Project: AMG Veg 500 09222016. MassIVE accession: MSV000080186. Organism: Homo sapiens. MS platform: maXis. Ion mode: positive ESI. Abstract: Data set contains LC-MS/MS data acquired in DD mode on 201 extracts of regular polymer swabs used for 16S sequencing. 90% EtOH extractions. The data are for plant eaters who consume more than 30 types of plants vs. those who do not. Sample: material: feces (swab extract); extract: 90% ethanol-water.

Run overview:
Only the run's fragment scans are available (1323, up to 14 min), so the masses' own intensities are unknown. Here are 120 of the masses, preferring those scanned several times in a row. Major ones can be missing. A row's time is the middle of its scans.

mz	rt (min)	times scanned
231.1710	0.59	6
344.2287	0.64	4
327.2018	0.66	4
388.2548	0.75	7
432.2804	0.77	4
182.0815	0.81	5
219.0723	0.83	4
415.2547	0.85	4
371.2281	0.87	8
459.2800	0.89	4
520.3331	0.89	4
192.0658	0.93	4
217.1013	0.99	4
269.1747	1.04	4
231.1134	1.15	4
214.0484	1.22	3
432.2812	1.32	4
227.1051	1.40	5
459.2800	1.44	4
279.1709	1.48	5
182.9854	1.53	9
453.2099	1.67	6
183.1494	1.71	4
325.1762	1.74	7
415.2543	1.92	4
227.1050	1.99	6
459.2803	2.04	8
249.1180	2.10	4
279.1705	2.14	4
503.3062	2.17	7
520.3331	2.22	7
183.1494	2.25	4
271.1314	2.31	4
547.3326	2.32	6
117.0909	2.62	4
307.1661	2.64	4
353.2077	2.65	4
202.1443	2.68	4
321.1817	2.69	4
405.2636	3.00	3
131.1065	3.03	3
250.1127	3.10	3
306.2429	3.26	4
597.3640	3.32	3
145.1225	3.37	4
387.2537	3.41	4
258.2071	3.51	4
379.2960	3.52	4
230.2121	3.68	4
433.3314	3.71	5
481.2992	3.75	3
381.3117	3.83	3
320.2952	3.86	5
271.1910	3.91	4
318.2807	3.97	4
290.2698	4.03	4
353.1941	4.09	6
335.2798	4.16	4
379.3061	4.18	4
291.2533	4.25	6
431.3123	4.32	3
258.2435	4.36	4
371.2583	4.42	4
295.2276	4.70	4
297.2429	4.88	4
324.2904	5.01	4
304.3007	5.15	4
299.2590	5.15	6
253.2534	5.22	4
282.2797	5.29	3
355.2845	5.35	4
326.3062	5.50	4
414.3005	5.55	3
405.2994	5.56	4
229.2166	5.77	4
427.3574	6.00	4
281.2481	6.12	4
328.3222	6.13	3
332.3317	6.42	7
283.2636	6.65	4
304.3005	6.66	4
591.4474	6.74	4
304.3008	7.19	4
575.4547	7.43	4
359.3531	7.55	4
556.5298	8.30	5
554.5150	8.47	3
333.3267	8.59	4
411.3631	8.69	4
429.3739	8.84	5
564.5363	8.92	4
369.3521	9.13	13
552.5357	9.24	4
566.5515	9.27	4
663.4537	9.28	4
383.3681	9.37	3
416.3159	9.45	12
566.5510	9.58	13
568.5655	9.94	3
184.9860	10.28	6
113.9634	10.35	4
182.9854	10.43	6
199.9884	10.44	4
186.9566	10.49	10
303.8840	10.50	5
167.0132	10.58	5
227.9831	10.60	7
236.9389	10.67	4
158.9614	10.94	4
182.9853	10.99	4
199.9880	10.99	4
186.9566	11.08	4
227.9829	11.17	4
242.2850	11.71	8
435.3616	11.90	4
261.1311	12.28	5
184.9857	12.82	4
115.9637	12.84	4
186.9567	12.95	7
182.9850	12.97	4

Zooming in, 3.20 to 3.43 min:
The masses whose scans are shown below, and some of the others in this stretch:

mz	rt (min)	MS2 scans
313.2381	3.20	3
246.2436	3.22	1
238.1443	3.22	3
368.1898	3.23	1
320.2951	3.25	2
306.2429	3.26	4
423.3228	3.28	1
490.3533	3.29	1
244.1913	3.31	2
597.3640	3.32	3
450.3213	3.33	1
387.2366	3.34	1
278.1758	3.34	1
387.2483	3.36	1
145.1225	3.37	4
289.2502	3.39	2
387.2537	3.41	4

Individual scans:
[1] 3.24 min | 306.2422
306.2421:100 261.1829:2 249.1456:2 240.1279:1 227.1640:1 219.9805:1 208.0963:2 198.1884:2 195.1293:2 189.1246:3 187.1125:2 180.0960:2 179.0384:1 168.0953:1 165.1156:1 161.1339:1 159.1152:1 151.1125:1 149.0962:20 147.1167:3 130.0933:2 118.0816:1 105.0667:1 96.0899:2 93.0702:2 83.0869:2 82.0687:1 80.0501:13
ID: Tentative composition C19H32NO2+. Confidence 0.57.
Peaks:
306.2421 C19H32NO2+ precursor
151.1125 C10H15O+
149.0962 C10H13O+
147.1167 C11H15+
93.0702 C7H9+
80.0501 C5H6N+

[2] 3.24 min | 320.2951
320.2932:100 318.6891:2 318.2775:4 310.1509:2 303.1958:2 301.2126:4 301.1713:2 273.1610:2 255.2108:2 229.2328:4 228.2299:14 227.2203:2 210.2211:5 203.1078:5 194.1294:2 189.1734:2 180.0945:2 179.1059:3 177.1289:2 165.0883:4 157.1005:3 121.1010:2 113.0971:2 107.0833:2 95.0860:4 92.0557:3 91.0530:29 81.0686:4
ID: Tentative composition C21H38NO+.

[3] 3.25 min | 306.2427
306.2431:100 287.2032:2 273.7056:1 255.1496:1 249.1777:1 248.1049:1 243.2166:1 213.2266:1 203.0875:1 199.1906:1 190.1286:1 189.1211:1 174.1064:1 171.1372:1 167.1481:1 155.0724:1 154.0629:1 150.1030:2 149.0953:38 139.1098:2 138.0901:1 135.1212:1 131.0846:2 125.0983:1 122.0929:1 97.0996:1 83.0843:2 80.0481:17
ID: Ion formula C19H32NO2+; adduct and structure open. Confidence 0.92.
Peaks:
306.2431 C19H32NO2+ precursor
149.0953 C10H13O+
131.0846 C10H11+

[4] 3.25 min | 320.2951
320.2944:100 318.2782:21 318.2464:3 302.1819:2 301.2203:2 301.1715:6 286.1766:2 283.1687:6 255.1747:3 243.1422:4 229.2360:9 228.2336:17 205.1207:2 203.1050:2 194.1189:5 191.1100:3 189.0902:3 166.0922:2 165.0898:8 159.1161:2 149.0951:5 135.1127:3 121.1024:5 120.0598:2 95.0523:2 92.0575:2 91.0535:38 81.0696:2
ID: Ion formula C21H38NO+; adduct and structure open.

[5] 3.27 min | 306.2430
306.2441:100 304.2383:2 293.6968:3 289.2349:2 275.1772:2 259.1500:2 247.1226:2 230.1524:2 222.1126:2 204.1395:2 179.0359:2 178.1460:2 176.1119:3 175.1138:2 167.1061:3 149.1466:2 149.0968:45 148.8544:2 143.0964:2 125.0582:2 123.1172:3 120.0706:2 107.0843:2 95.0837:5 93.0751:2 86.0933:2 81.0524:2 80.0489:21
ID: Ion formula C19H32NO2+; adduct and structure open. Confidence 0.95.
Peaks:
306.2441 C19H32NO2+ precursor
167.1061 C10H15O2+
149.0968 C10H13O+
123.1172 C9H15+
80.0489 C5H6N+

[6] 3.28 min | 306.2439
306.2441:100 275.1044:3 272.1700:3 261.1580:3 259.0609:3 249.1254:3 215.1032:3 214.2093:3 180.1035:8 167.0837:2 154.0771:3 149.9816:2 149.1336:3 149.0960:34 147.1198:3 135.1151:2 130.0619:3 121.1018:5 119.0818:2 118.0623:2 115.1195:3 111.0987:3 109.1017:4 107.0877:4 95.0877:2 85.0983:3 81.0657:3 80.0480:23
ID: Tentative composition C19H32NO2+. Confidence 0.84.
Peaks:
306.2441 C19H32NO2+ precursor
149.0960 C10H13O+
121.1018 C9H13+
109.1017 C8H13+

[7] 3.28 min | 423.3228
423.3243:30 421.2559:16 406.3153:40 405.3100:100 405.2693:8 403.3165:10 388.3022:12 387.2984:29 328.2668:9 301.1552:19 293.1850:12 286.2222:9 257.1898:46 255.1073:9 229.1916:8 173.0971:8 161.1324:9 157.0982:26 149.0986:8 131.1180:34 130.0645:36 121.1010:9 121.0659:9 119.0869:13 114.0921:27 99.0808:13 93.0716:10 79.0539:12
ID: Tentative composition C24H43N2O4+. Confidence 0.79.
Peaks:
423.3243 C24H43N2O4+ precursor
405.3100 C24H41N2O3+
293.1850 C16H25N2O3+
229.1916 C12H25N2O2+
161.1324 C12H17+
131.1180 C6H15N2O+
130.0645 C9H8N+
121.1010 C9H13+
114.0921 C6H12NO+
99.0808 C6H11O+
79.0539 C6H7+

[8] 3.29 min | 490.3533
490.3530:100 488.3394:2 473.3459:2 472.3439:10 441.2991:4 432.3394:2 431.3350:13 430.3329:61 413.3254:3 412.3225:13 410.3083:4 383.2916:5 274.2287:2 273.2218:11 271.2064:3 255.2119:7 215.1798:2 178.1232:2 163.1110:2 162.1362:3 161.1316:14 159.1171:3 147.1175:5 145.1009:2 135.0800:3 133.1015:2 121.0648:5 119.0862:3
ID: Ion C29H48NO5+, likely [M+H]+ of C29H47NO5; structure open. Confidence 0.93. Likely class: Steroids and steroid derivatives.
Peaks:
490.3530 C29H48NO5+ precursor
472.3439 C29H46NO4+
441.2991 C28H41O4+
430.3329 C27H44NO3+
412.3225 C27H42NO2+
273.2218 C19H29O+
271.2064 C19H27O+
161.1316 C12H17+
159.1171 C12H15+
147.1175 C11H15+
135.0800 C9H11O+
133.1015 C10H13+
121.0648 C8H9O+
119.0862 C9H11+
Ranked candidates for C29H47NO5 [M+H]+:
CC(=O)OC1CC(CO)CNC12OC1CC3C4CCC5CC(O)CCC5(C)C4CCC3(C)C1C2C (in silico): 0.15
CC(=O)OC1CCC2(C)C(CCC3C2CCC2(C)C3CC3OC4(NCC(CO)CC4O)C(C)C32)C1 (in silico): 0.03
something else: 0.82

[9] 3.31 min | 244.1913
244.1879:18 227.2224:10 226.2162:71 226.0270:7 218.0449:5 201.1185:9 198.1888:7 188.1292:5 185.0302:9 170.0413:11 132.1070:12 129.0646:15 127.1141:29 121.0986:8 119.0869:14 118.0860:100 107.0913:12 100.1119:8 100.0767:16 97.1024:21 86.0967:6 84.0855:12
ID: [M+H]+ of C13H25NO3; a weak lead is Val-C8:0, CCCCCCCC(=O)NC(C(=O)O)C(C)C or something close to it.

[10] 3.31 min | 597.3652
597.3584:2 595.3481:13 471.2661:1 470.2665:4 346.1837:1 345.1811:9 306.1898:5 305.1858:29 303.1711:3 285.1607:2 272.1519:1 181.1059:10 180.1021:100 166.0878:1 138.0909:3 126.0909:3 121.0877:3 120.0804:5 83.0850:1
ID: Likely Stercobilinogen, CCC1C(=O)NC(Cc2[nH]c(Cc3[nH]c(CC4NC(=O)C(C)C4CC)c(C)c3CCC(=O)O)c(CCC(=O)O)c2C)C1C (C33H48N4O6, [M+H]+). Confidence 0.71. Likely class: Tetrapyrroles and derivatives.
Peaks:
597.3584 C33H49N4O6+ precursor
345.1811 C19H25N2O4+
305.1858 C17H25N2O3+
180.1021 C10H14NO2+
120.0804 C8H10N+
Ranked candidates for C33H48N4O6 [M+H]+:
Stercobilinogen, CCC1C(=O)NC(Cc2[nH]c(Cc3[nH]c(CC4NC(=O)C(C)C4CC)c(C)c3CCC(=O)O)c(CCC(=O)O)c2C)C1C: 0.71
something else: 0.29

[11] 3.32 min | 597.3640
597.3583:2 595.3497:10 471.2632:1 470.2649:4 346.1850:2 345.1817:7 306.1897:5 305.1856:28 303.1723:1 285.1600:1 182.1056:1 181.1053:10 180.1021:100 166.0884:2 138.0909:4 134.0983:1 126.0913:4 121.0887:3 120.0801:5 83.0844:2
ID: Likely Stercobilinogen, CCC1C(=O)NC(Cc2[nH]c(Cc3[nH]c(CC4NC(=O)C(C)C4CC)c(C)c3CCC(=O)O)c(CCC(=O)O)c2C)C1C (C33H48N4O6, [M+H]+). Confidence 0.71. Likely class: Tetrapyrroles and derivatives.
Peaks:
597.3583 C33H49N4O6+ precursor
345.1817 C19H25N2O4+
305.1856 C17H25N2O3+
180.1021 C10H14NO2+
138.0909 C8H12NO+
126.0913 C7H12NO+
120.0801 C8H10N+
Ranked candidates for C33H48N4O6 [M+H]+:
Stercobilinogen, CCC1C(=O)NC(Cc2[nH]c(Cc3[nH]c(CC4NC(=O)C(C)C4CC)c(C)c3CCC(=O)O)c(CCC(=O)O)c2C)C1C: 0.71
something else: 0.29

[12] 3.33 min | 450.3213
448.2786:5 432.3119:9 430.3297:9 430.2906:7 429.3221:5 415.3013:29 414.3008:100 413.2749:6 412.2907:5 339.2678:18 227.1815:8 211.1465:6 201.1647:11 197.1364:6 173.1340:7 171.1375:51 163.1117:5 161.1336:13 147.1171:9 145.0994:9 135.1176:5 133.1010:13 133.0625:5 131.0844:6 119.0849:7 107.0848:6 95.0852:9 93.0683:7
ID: [M+H]+ of C26H43NO5; a weak lead is glycodeoxycholic acid, CC(CCC(=O)NCC(=O)O)C1CCC2C3CCC4CC(O)CCC4(C)C3CC(O)C12C or something close to it. Confidence 0.56. Likely class: Steroids and steroid derivatives.
Peaks:
432.3119 C26H42NO4+
414.3008 C26H40NO3+
339.2678 C24H35O+
171.1375 C10H19O2+
163.1117 C11H15O+
147.1171 C11H15+
135.1176 C10H15+
133.1010 C10H13+
119.0849 C9H11+
107.0848 C8H11+
95.0852 C7H11+
Ranked candidates for C26H43NO5 [M+H]+:
glycodeoxycholic acid, CC(CCC(=O)NCC(=O)O)C1CCC2C3CCC4CC(O)CCC4(C)C3CC(O)C12C: 0.36
CC(CCC(=O)O)C1CCC2C3C(O)CC4CC(O)CC(C(=O)CN)C4(C)C3CCC12C: 0.04
CC(CCC(=O)CC[N+](=O)[O-])C1CCC2C3C(O)CC4CC(O)CCC4(C)C3CCC12C: 0.03
something else: 0.57

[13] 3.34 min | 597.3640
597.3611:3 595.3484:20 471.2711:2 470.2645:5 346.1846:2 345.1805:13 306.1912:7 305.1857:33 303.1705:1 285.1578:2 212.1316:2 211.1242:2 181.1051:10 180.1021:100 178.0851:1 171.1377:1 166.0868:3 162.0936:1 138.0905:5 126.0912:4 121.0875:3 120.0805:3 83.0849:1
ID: Likely Stercobilinogen, CCC1C(=O)NC(Cc2[nH]c(Cc3[nH]c(CC4NC(=O)C(C)C4CC)c(C)c3CCC(=O)O)c(CCC(=O)O)c2C)C1C (C33H48N4O6, [M+H]+). Confidence 0.73. Likely class: Tetrapyrroles and derivatives.
Peaks:
597.3611 C33H49N4O6+ precursor
470.2645 C26H36N3O5+
345.1805 C19H25N2O4+
305.1857 C17H25N2O3+
180.1021 C10H14NO2+
138.0905 C8H12NO+
126.0912 C7H12NO+
Ranked candidates for C33H48N4O6 [M+H]+:
Stercobilinogen, CCC1C(=O)NC(Cc2[nH]c(Cc3[nH]c(CC4NC(=O)C(C)C4CC)c(C)c3CCC(=O)O)c(CCC(=O)O)c2C)C1C: 0.73
something else: 0.27

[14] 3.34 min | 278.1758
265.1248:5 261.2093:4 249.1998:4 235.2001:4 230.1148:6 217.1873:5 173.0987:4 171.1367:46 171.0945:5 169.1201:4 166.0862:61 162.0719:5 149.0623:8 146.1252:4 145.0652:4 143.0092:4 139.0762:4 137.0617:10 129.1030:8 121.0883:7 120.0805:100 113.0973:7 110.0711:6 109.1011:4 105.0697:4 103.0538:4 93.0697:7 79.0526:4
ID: Ion C16H24NO3+, likely [M+H]+ of C16H23NO3; structure open. Confidence 0.94. Likely class: Carboxylic acids and derivatives.
Peaks:
166.0862 C9H12NO2+
120.0805 C8H10N+
105.0697 C8H9+
103.0538 C8H7+
93.0697 C7H9+
Ranked candidates for C16H23NO3 [M+H]+:
Phe-C7:0, CCCCCCC(=O)NC(Cc1ccccc1)C(=O)O: 0.10
something else: 0.90

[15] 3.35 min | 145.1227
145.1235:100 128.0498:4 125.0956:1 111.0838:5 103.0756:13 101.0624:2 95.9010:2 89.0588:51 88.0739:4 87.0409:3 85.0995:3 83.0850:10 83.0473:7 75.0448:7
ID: Tentative composition C8H17O2+. The call may need more than this one scan. Confidence 0.66.
Peaks:
145.1235 C8H17O2+ precursor
103.0756 C5H11O2+
83.0850 C6H11+
75.0448 C3H7O2+
Ranked candidates for C8H16O2 [M+H]+:
octanoate, CCCCCCCC(=O)O: 0.14
Methyl heptanoate, CCCCCCC(=O)OC: 0.05
Hexyl acetate, CCCCCCOC(C)=O: 0.04
something else: 0.77

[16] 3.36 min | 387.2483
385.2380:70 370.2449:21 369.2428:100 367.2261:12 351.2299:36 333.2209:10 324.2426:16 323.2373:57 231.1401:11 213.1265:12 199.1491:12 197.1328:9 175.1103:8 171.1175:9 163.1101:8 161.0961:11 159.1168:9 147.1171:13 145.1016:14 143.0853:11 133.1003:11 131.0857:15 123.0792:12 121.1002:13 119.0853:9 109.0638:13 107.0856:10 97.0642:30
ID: By mass alone: 171.1175 C13H15+, 159.1168 C12H15+, 147.1171 C11H15+, 145.1016 C11H13+, 143.0853 C11H11+, 133.1003 C10H13+, 131.0857 C10H11+, 119.0853 C9H11+, 107.0856 C8H11+.

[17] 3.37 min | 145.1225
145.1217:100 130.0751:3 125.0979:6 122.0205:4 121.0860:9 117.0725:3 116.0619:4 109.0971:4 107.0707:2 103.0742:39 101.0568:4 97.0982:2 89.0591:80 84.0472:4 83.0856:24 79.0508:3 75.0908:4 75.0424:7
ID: Tentative composition C8H17O2+. The call may need more than this one scan. Confidence 0.83.
Peaks:
145.1217 C8H17O2+ precursor
83.0856 C6H11+
Ranked candidates for C8H16O2 [M+H]+:
octanoate, CCCCCCCC(=O)O: 0.17
6-Methylheptanoic acid, CC(C)CCCCC(=O)O: 0.04
Methyl heptanoate, CCCCCCC(=O)OC: 0.03
something else: 0.76

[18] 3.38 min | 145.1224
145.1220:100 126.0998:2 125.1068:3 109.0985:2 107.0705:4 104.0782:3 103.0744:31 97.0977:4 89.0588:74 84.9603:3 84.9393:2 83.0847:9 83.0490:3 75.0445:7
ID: Tentative composition C8H17O2+. The call may need more than this one scan. Confidence 0.83.
Peaks:
145.1220 C8H17O2+ precursor
103.0744 C5H11O2+
83.0847 C6H11+
75.0445 C3H7O2+
Ranked candidates for C8H16O2 [M+H]+:
octanoate, CCCCCCCC(=O)O: 0.17
6-Methylheptanoic acid, CC(C)CCCCC(=O)O: 0.04
Methyl heptanoate, CCCCCCC(=O)OC: 0.03
something else: 0.76

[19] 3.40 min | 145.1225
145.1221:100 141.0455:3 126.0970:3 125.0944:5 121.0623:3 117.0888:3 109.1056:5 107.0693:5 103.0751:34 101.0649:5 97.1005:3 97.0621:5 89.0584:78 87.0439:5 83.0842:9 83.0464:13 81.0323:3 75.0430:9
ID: Tentative composition C8H17O2+. The call may need more than this one scan.

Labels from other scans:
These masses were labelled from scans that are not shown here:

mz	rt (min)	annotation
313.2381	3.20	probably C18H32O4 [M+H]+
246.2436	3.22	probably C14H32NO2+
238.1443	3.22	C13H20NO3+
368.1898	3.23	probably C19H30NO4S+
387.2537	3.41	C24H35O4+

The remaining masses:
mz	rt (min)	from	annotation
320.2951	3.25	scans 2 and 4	tentatively C21H38NO+
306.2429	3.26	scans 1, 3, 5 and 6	tentatively C19H32NO2+
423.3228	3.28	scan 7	tentatively C24H43N2O4+
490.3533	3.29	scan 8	probably C29H47NO5 [M+H]+
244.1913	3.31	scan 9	tentatively Val-C8:0 or an isomer, C13H25NO3 [M+H]+
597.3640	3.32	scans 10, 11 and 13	likely Stercobilinogen, C33H48N4O6 [M+H]+
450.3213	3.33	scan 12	tentatively glycodeoxycholic acid or an isomer, C26H43NO5 [M+H]+
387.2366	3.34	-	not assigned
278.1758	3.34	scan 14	probably C16H23NO3 [M+H]+
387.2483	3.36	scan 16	not assigned
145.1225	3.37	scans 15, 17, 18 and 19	tentatively C8H17O2+
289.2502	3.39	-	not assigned